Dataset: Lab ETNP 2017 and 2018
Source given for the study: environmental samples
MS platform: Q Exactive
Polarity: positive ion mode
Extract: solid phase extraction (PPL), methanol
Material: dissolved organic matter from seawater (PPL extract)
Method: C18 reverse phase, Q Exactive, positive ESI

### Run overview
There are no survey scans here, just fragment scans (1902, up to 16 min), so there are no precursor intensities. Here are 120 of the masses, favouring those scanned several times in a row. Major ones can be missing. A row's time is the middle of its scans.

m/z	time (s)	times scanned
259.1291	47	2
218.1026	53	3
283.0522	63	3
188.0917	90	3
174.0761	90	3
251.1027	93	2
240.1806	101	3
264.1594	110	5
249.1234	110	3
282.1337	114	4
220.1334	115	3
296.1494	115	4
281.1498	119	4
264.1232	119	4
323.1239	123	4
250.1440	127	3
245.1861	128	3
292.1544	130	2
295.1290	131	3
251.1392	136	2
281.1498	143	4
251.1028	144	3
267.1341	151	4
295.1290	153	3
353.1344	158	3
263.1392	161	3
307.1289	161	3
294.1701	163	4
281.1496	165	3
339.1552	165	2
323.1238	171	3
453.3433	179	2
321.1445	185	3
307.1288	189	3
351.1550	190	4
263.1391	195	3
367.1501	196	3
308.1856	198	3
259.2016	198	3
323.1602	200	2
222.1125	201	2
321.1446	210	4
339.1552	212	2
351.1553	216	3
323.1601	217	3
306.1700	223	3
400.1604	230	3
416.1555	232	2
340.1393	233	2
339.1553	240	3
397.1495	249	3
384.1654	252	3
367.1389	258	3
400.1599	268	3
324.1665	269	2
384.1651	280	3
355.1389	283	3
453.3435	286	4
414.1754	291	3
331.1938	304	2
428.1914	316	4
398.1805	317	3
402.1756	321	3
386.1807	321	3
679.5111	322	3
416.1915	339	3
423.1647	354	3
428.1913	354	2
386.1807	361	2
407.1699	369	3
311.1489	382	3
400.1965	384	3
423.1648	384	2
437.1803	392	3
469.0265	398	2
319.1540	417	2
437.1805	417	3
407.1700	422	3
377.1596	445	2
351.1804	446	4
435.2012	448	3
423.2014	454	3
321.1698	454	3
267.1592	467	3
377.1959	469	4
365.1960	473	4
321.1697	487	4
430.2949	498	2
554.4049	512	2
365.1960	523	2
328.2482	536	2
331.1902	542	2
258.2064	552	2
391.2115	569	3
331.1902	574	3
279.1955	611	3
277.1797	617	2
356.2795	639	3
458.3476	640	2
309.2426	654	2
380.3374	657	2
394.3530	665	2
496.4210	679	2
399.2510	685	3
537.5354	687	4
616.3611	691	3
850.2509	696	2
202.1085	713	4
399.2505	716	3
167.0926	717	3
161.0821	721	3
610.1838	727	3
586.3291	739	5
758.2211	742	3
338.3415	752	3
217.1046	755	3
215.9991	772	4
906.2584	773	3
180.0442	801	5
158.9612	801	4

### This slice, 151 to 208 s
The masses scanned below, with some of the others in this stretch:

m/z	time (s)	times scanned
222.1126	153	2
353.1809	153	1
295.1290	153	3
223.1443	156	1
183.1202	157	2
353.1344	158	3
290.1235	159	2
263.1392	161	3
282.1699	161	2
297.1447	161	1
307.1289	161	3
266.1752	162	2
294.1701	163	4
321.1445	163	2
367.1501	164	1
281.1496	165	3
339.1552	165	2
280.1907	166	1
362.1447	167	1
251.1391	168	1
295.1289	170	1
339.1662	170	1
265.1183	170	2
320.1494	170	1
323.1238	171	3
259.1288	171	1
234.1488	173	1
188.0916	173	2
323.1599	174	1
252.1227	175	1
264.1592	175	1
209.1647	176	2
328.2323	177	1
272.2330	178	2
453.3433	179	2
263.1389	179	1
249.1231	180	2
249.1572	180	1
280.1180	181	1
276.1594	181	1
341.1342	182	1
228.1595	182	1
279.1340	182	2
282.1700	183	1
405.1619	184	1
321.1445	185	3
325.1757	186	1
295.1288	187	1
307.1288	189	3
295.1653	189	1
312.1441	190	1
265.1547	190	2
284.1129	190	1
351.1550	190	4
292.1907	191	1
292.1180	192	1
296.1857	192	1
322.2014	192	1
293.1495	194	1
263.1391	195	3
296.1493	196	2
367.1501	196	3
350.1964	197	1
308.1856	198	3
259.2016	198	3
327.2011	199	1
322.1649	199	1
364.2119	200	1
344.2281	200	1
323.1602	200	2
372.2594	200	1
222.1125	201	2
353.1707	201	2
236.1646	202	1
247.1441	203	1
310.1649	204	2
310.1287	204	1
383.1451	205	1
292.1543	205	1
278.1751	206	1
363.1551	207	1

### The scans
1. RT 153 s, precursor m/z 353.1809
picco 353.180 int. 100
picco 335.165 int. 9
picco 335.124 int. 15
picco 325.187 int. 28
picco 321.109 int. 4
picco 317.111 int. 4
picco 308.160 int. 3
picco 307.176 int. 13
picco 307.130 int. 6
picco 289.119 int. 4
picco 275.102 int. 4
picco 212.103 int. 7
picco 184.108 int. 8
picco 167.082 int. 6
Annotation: Precursor loses CO to 325.187, CH3NO to 308.160, CH2O2 to 307.176. By mass alone: 167.082 C8H11N2O2+. No formula scored well. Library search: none.

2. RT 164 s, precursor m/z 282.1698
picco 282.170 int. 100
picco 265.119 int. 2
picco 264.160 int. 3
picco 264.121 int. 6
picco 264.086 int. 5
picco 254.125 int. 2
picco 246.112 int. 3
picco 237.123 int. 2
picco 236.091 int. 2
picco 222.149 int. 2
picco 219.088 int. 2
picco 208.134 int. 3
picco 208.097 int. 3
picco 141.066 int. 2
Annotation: Likely formula C15H23NO4 ([M+H]+, ion C15H24NO4+).

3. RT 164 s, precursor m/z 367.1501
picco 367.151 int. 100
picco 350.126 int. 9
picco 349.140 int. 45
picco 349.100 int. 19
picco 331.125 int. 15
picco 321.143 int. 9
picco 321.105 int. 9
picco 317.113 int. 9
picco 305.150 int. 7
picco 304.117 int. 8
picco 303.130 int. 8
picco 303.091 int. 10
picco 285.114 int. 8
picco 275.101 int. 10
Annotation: The ion is C17H23N2O7+. This scan alone may not settle the call.
Assigned peaks: 304.117 = C16H18NO5+; 305.150 = C16H21N2O4+; 317.113 = C16H17N2O5+; 349.140 = C17H21N2O6+; 367.151 = C17H23N2O7+ precursor

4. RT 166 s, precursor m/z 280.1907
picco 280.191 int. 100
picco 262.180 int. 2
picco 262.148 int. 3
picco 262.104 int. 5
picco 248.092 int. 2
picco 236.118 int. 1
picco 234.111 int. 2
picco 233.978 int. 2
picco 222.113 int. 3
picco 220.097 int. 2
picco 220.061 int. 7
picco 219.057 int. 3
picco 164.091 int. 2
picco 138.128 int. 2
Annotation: Tentative composition C16H26NO3+. This scan alone may not settle the call.

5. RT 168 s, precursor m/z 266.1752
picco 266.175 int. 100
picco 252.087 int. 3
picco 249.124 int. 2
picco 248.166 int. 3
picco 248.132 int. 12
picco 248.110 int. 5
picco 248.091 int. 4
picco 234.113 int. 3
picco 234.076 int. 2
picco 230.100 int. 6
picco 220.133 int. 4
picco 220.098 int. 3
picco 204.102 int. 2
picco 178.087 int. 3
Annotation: Tentative composition C15H24NO3+.

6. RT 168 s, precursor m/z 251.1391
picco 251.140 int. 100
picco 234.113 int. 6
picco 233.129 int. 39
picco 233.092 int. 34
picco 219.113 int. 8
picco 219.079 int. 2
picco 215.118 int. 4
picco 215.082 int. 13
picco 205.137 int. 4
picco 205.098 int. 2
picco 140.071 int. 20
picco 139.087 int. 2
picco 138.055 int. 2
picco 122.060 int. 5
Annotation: Likely formula C13H18N2O3 ([M+H]+, ion C13H19N2O3+).
Assigned peaks: 122.060 = C7H8NO+; 138.055 = C7H8NO2+; 139.087 = C7H11N2O+; 140.071 = C7H10NO2+; 205.098 = C11H13N2O2+; 215.118 = C13H15N2O+; 219.113 = C12H15N2O2+; 233.129 = C13H17N2O2+; 234.113 = C13H16NO3+; 251.140 = C13H19N2O3+ precursor
Candidates for C13H18N2O3 [M+H]+, with the chance of each: Cladosin C (major tautomer), CC(C)=C1NC(=O)C(C(=N)C=CCC(C)O)=C1O, p=0.14; something else, p=0.86

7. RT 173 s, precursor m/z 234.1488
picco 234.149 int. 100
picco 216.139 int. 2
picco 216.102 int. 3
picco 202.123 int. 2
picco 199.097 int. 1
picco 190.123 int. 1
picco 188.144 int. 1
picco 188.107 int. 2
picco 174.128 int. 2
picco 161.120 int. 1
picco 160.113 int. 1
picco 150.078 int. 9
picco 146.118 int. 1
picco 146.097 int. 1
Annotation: The ion is C14H20NO2+.

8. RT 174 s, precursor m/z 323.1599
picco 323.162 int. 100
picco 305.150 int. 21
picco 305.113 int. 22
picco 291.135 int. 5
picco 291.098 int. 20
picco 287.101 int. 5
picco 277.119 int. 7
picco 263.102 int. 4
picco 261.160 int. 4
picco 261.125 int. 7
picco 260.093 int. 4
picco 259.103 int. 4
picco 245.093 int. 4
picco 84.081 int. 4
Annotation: Tentative composition C16H23N2O5+. This scan alone may not settle the call.
Assigned peaks: 84.081 = C5H10N+; 245.093 = C13H13N2O3+; 261.160 = C15H21N2O2+; 277.119 = C14H17N2O4+; 291.135 = C15H19N2O4+; 305.150 = C16H21N2O4+; 323.162 = C16H23N2O5+ precursor

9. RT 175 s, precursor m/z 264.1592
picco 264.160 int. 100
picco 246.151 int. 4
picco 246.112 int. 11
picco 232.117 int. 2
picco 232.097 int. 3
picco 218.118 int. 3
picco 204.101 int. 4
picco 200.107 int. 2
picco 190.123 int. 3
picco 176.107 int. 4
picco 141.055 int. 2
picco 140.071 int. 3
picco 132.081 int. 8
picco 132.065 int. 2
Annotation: The ion is C15H22NO3+.
Assigned peaks: 132.065 = C5H10NO3+; 132.081 = C9H10N+; 140.071 = C7H10NO2+; 141.055 = C7H9O3+; 176.107 = C11H14NO+; 190.123 = C12H16NO+; 200.107 = C13H14NO+; 218.118 = C13H16NO2+; 264.160 = C15H22NO3+ precursor

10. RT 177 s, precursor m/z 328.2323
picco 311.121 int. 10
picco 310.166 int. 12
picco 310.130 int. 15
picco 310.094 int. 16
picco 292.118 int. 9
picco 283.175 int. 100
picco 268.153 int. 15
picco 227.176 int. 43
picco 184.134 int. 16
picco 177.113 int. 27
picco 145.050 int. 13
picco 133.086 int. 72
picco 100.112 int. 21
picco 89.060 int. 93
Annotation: Tentative composition C14H34NO7+. Class: Organooxygen compounds. This scan alone may not settle the call.
Assigned peaks: 89.060 = C4H9O2+; 133.086 = C6H13O3+; 145.050 = C6H9O4+; 177.113 = C8H17O4+; 283.175 = C12H27O7+

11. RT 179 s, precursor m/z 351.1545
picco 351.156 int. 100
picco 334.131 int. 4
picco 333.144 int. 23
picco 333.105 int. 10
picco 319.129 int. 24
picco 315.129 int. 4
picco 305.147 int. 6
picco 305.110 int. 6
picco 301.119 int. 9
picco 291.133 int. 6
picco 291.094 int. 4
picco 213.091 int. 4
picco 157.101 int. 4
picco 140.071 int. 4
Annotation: Tentative composition C17H23N2O6+.
Assigned peaks: 140.071 = C7H10NO2+; 157.101 = C12H13+; 213.091 = C14H13O2+; 301.119 = C16H17N2O4+; 319.129 = C16H19N2O5+; 333.144 = C17H21N2O5+; 351.156 = C17H23N2O6+ precursor

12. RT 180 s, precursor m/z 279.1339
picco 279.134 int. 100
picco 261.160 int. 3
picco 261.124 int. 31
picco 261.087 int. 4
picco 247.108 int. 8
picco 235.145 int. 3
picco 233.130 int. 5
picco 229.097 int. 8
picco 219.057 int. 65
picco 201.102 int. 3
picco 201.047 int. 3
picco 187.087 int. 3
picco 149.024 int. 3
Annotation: Tentative composition C14H19N2O4+. This scan alone may not settle the call.

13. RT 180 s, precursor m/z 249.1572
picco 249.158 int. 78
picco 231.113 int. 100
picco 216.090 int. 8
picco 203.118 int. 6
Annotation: Tentative composition C12H22N2NaO2+. Another ion of the same compound would help confirm this.

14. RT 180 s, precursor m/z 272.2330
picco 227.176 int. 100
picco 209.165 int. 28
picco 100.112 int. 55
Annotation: Precursor loses C2H7N to 227.176. Candidate ion formulas, none certain: C14H30N3O2+, score 0.83. The first would be C14H29N3O2 as [M+H]+. If C14H30N3O2+: peaks explained: 227.176 C12H23N2O2+, 209.165 C12H21N2O+, 100.112 C6H14N+. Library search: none.

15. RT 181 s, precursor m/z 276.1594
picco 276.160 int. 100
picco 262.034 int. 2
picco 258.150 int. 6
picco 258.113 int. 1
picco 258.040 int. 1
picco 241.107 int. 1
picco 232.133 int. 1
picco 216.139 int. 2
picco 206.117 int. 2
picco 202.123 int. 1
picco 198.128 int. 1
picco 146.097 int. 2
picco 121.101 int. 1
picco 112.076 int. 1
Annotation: Likely formula C16H21NO3 ([M+H]+, ion C16H22NO3+).
Assigned peaks: 112.076 = C6H10NO+; 121.101 = C9H13+; 146.097 = C10H12N+; 198.128 = C14H16N+; 202.123 = C13H16NO+; 206.117 = C12H16NO2+; 216.139 = C14H18NO+; 232.133 = C14H18NO2+; 258.150 = C16H20NO2+; 276.160 = C16H22NO3+ precursor
Candidates for C16H21NO3 [M+H]+, with the chance of each: Annotinine, CC1CC23C4CCCN2CC2OC2C13C1CC4OC1=O, p=0.15; Annotine, CC12CC34C5CCCN3CC=CC4(O)C1CC5OC2=O, p=0.10; O=C1CC2=C(CCCN3CCC4=CCC(O)CC423)CO1, p=0.09; something else, p=0.66

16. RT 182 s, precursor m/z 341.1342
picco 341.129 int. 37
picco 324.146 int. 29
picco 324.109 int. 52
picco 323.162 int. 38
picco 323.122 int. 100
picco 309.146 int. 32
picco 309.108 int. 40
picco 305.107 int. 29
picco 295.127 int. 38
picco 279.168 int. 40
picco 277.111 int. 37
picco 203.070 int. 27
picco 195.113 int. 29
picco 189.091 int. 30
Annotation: Tentative composition C15H21N2O7+. Another ion of the same compound would help confirm this.
Assigned peaks: 189.091 = C12H13O2+; 195.113 = C10H15N2O2+; 203.070 = C12H11O3+; 309.108 = C14H17N2O6+

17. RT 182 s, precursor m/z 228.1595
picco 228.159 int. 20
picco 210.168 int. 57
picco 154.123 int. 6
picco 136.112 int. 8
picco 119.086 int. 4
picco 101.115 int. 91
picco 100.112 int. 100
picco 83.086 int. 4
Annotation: The ion is C12H22NO3+. This scan alone may not settle the call.

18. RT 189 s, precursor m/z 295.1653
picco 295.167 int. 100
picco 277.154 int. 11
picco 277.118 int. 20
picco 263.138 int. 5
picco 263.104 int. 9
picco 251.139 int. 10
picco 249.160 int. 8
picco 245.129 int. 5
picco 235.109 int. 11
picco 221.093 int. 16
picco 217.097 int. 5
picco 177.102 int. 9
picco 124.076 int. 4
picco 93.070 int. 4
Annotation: Tentative composition C15H23N2O4+. Another ion of the same compound would help confirm this.
Assigned peaks: 93.070 = C7H9+; 124.076 = C7H10NO+; 177.102 = C10H13N2O+; 217.097 = C12H13N2O2+; 245.129 = C14H17N2O2+; 249.160 = C14H21N2O2+; 251.139 = C13H19N2O3+; 263.138 = C14H19N2O3+; 277.154 = C15H21N2O3+; 295.167 = C15H23N2O4+ precursor

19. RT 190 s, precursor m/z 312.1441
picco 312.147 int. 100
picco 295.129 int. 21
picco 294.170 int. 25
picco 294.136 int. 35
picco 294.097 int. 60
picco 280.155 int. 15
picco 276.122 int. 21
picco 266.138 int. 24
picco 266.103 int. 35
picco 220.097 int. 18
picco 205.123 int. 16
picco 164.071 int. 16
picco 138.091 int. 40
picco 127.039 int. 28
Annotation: Likely formula C15H21NO6 ([M+H]+, ion C15H22NO6+).
Assigned peaks: 127.039 = C6H7O3+; 138.091 = C8H12NO+; 164.071 = C9H10NO2+; 205.123 = C13H17O2+; 220.097 = C12H14NO3+; 266.103 = C13H16NO5+; 266.138 = C14H20NO4+; 276.122 = C15H18NO4+; 312.147 = C15H22NO6+ precursor

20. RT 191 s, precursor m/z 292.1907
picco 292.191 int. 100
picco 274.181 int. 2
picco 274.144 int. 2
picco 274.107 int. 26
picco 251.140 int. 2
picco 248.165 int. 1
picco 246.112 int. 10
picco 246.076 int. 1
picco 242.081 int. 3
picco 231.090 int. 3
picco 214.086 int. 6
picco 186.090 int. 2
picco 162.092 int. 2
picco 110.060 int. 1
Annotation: Likely calcium adduct ion: CaC11H30N3O3+.

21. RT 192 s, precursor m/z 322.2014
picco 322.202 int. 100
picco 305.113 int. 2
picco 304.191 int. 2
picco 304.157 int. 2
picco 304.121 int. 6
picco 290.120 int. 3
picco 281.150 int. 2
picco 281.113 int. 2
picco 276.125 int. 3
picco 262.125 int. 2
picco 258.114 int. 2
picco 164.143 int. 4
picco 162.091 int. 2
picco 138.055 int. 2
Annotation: Tentative composition C18H28NO4+.

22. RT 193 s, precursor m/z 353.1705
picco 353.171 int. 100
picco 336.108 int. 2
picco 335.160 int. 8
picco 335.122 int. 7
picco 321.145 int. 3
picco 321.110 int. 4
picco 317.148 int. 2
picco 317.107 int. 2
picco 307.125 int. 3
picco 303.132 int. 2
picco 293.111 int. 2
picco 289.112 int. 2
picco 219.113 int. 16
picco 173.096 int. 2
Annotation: Tentative composition C17H25N2O6+. This scan alone may not settle the call.
Assigned peaks: 173.096 = C12H13O+; 219.113 = C12H15N2O2+; 321.145 = C16H21N2O5+; 335.160 = C17H23N2O5+; 353.171 = C17H25N2O6+ precursor
Candidates for C17H24N2O6 [M+H]+, with the chance of each: CCn1c(=O)c(=O)n(CC(O)C(O)C(O)CO)c2cc(C)c(C)cc21, p=0.16; COC(=O)CCN(CCOC(C)=O)c1cc(NC(C)=O)ccc1OC, p=0.05; something else, p=0.79

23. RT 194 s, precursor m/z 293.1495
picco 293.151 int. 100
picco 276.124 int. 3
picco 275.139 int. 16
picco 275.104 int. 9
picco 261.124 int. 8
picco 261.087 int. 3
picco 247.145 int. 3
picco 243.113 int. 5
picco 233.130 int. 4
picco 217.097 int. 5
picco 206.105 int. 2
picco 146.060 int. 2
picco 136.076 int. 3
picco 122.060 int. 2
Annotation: Likely formula C15H20N2O4 ([M+H]+, ion C15H21N2O4+).
Assigned peaks: 122.060 = C7H8NO+; 136.076 = C8H10NO+; 146.060 = C9H8NO+; 206.105 = C11H14N2O2+•; 217.097 = C12H13N2O2+; 243.113 = C14H15N2O2+; 247.145 = C14H19N2O2+; 261.124 = C14H17N2O3+; 275.139 = C15H19N2O3+; 276.124 = C15H18NO4+; 293.151 = C15H21N2O4+ precursor

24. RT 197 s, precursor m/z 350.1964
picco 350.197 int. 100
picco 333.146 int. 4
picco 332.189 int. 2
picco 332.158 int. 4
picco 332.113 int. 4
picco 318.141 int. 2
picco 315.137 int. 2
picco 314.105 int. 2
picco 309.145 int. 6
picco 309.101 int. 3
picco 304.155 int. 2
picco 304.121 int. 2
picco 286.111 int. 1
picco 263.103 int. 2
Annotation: Tentative composition C19H28NO5+. This scan alone may not settle the call.

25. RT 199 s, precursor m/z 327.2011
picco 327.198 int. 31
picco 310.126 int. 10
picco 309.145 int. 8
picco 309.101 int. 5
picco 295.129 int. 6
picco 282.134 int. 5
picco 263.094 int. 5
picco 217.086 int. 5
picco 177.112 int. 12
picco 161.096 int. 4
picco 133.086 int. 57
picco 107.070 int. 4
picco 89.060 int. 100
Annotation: [M+H]+ of C14H30O8; a weak lead is heptaethylene glycol, OCCOCCOCCOCCOCCOCCOCCO or something close to it.
Assigned peaks: 89.060 = C4H9O2+; 107.070 = C4H11O3+; 133.086 = C6H13O3+; 161.096 = C11H13O+; 177.112 = C8H17O4+; 327.198 = C14H31O8+ precursor
Candidates for C14H30O8 [M+H]+, with the chance of each: heptaethylene glycol, OCCOCCOCCOCCOCCOCCOCCO, p=0.14; something else, p=0.86

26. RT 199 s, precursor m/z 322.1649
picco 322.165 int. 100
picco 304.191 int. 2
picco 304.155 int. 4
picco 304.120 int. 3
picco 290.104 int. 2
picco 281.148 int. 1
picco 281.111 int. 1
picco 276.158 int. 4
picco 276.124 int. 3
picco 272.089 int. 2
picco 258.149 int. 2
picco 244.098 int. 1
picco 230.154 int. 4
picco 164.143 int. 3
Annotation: Likely formula C17H23NO5 ([M+H]+, ion C17H24NO5+).
Assigned peaks: 164.143 = C11H18N+; 230.154 = C15H20NO+; 244.098 = C14H14NO3+; 258.149 = C16H20NO2+; 276.124 = C15H18NO4+; 304.155 = C17H22NO4+; 322.165 = C17H24NO5+ precursor

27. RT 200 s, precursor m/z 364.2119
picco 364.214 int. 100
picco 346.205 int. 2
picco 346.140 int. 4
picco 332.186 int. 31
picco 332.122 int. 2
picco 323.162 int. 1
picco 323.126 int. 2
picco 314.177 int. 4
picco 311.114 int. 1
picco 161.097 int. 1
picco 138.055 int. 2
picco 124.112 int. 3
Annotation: Precursor loses CH4O to 332.186. Candidate ion formulas, none certain: C20H30NO5+, score 0.81. The first would be C20H29NO5 as [M+H]+. If C20H30NO5+: assigned ions: 332.186 C19H26NO4+, 161.097 C11H13O+, 138.055 C7H8NO2+, 124.112 C8H14N+. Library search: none.

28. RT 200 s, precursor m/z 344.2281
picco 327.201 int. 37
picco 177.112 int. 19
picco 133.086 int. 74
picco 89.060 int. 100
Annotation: Elutes with scan 25, and the two masses fit one molecule, C14H30O8, as [M+H]+ there and [M+NH4]+ here. [M+NH4]+ of C14H30O8: heptaethylene glycol, OCCOCCOCCOCCOCCOCCOCCO. Class: Organooxygen compounds.
Assigned peaks: 89.060 = C4H9O2+ (piece *CCOCCO); 133.086 = C6H13O3+ (piece *CCOCCOCCO); 177.112 = C8H17O4+ (piece *CCOCCOCCOCCO); 327.201 = C14H31O8+
Candidates for C14H30O8 [M+NH4]+, with the chance of each: heptaethylene glycol, OCCOCCOCCOCCOCCOCCOCCO, p=0.96; something else, p=0.04

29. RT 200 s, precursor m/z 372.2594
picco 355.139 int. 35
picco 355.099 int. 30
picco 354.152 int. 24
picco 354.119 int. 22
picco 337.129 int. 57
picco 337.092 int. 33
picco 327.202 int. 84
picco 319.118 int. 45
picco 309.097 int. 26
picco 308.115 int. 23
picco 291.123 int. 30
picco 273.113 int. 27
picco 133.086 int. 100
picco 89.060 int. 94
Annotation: Tentative composition C16H38NO8+. This scan alone may not settle the call. Some main peaks are unassigned, so the spectrum may be mixed.

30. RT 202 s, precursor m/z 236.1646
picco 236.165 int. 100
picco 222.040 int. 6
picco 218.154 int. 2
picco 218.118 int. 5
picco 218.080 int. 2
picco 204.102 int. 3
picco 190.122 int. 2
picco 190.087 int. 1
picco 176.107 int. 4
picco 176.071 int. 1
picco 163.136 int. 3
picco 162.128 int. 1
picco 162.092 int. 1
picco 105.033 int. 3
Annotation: Likely formula C14H21NO2 ([M+H]+, ion C14H22NO2+).
Assigned peaks: 105.033 = C7H5O+; 162.092 = C10H12NO+; 162.128 = C11H16N+; 163.136 = C11H17N+•; 176.107 = C11H14NO+; 190.122 = C12H16NO+; 218.154 = C14H20NO+; 236.165 = C14H22NO2+ precursor

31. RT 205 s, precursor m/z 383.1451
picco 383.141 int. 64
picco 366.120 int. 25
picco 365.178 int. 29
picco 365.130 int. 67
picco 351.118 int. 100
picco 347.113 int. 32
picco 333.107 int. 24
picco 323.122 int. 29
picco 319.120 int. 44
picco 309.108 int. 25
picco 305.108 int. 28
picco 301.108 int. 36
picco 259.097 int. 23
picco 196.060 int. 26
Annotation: Precursor loses CH4O to 351.118. No formula scored well. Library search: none.

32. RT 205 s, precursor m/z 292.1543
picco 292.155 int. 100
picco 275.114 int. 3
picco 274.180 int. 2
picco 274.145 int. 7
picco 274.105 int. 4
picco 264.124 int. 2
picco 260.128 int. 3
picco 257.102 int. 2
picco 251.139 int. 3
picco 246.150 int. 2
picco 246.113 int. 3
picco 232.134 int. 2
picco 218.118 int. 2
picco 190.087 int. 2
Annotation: The ion is C16H22NO4+.
Assigned peaks: 190.087 = C11H12NO2+; 218.118 = C13H16NO2+; 232.134 = C14H18NO2+; 246.113 = C14H16NO3+; 260.128 = C15H18NO3+; 264.124 = C14H18NO4+; 292.155 = C16H22NO4+ precursor
Candidates for C16H21NO4 [M+H]+, with the chance of each: 4-cyano-4-(3,4-dimethoxyphenyl)-5-methylhexanoic acid, COc1ccc(C(C#N)(CCC(=O)O)C(C)C)cc1OC, p=0.29; something else, p=0.71

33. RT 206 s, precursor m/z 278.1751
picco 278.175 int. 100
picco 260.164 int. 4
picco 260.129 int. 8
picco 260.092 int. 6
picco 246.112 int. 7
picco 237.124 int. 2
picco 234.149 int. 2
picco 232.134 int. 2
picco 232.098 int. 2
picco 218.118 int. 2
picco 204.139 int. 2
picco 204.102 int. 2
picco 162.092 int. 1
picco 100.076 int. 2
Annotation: Tentative composition C16H24NO3+.
Assigned peaks: 100.076 = C5H10NO+; 162.092 = C10H12NO+; 204.102 = C12H14NO2+; 204.139 = C13H18NO+; 218.118 = C13H16NO2+; 232.134 = C14H18NO2+; 234.149 = C14H20NO2+; 260.164 = C16H22NO2+; 278.175 = C16H24NO3+ precursor

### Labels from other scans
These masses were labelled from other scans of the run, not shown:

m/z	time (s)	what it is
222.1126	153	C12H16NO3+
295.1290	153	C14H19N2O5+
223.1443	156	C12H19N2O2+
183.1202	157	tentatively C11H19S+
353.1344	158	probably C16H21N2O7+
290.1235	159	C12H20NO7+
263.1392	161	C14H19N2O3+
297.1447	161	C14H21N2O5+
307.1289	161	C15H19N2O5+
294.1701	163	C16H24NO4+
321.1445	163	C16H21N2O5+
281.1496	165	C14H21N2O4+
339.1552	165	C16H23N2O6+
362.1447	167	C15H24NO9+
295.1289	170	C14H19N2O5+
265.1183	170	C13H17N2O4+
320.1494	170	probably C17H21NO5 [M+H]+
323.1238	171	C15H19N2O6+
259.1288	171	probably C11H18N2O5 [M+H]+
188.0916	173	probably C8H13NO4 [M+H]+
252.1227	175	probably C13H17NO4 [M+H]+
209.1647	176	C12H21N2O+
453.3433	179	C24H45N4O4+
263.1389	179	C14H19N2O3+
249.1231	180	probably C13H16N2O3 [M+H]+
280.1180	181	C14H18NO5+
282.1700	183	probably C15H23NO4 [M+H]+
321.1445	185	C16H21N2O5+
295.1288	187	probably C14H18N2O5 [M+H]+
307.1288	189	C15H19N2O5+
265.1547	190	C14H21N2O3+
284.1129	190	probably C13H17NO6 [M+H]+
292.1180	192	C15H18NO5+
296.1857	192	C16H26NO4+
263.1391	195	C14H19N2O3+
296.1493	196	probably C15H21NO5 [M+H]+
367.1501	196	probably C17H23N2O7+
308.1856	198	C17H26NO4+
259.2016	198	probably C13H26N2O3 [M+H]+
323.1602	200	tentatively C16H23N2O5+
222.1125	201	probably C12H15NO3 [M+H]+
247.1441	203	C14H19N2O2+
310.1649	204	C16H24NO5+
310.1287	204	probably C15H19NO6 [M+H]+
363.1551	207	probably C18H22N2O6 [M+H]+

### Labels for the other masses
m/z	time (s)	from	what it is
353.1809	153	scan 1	unknown
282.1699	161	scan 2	probably C15H23NO4 [M+H]+
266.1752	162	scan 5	tentatively C15H24NO3+
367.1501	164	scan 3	probably C17H23N2O7+
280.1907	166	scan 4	tentatively C16H26NO3+
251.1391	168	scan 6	probably C13H18N2O3 [M+H]+
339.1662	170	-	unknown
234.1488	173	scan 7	probably C14H20NO2+
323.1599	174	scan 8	tentatively C16H23N2O5+
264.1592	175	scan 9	C15H22NO3+
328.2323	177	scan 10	tentatively C14H34NO7+
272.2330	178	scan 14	unknown
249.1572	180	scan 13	tentatively C12H22N2NaO2+
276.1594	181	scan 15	probably C16H21NO3 [M+H]+
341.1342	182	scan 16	tentatively C15H21N2O7+
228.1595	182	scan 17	probably C12H22NO3+
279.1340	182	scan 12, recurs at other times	tentatively C14H19N2O4+ (perhaps background, or a peak's tail)
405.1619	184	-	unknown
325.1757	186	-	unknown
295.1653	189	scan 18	tentatively C15H23N2O4+
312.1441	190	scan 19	probably C15H21NO6 [M+H]+
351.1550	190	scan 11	tentatively C17H23N2O6+
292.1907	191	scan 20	probably a calcium adduct ion
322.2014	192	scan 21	tentatively C18H28NO4+
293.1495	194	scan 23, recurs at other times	probably C15H20N2O4 [M+H]+ (perhaps background, or a peak's tail)
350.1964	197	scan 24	tentatively C19H28NO5+
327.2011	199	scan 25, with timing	probably [M+H]+ of the molecule that gives 344.2281 (heptaethylene glycol), usually a lab contaminant
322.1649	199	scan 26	probably C17H23NO5 [M+H]+
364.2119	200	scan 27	unknown
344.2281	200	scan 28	heptaethylene glycol, C14H30O8 [M+NH4]+, usually a lab contaminant
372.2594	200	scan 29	tentatively C16H38NO8+ (the spectrum may be mixed)
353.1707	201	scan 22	tentatively C17H25N2O6+
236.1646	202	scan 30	probably C14H21NO2 [M+H]+
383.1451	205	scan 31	unknown
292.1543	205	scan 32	C16H22NO4+
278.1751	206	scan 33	tentatively C16H24NO3+

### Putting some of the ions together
- At 200 s, 2 masses probably come from one molecule, heptaethylene glycol (C14H30O8), usually a lab contaminant: 344.2281 [M+NH4]+ and 327.2011 [M+H]+.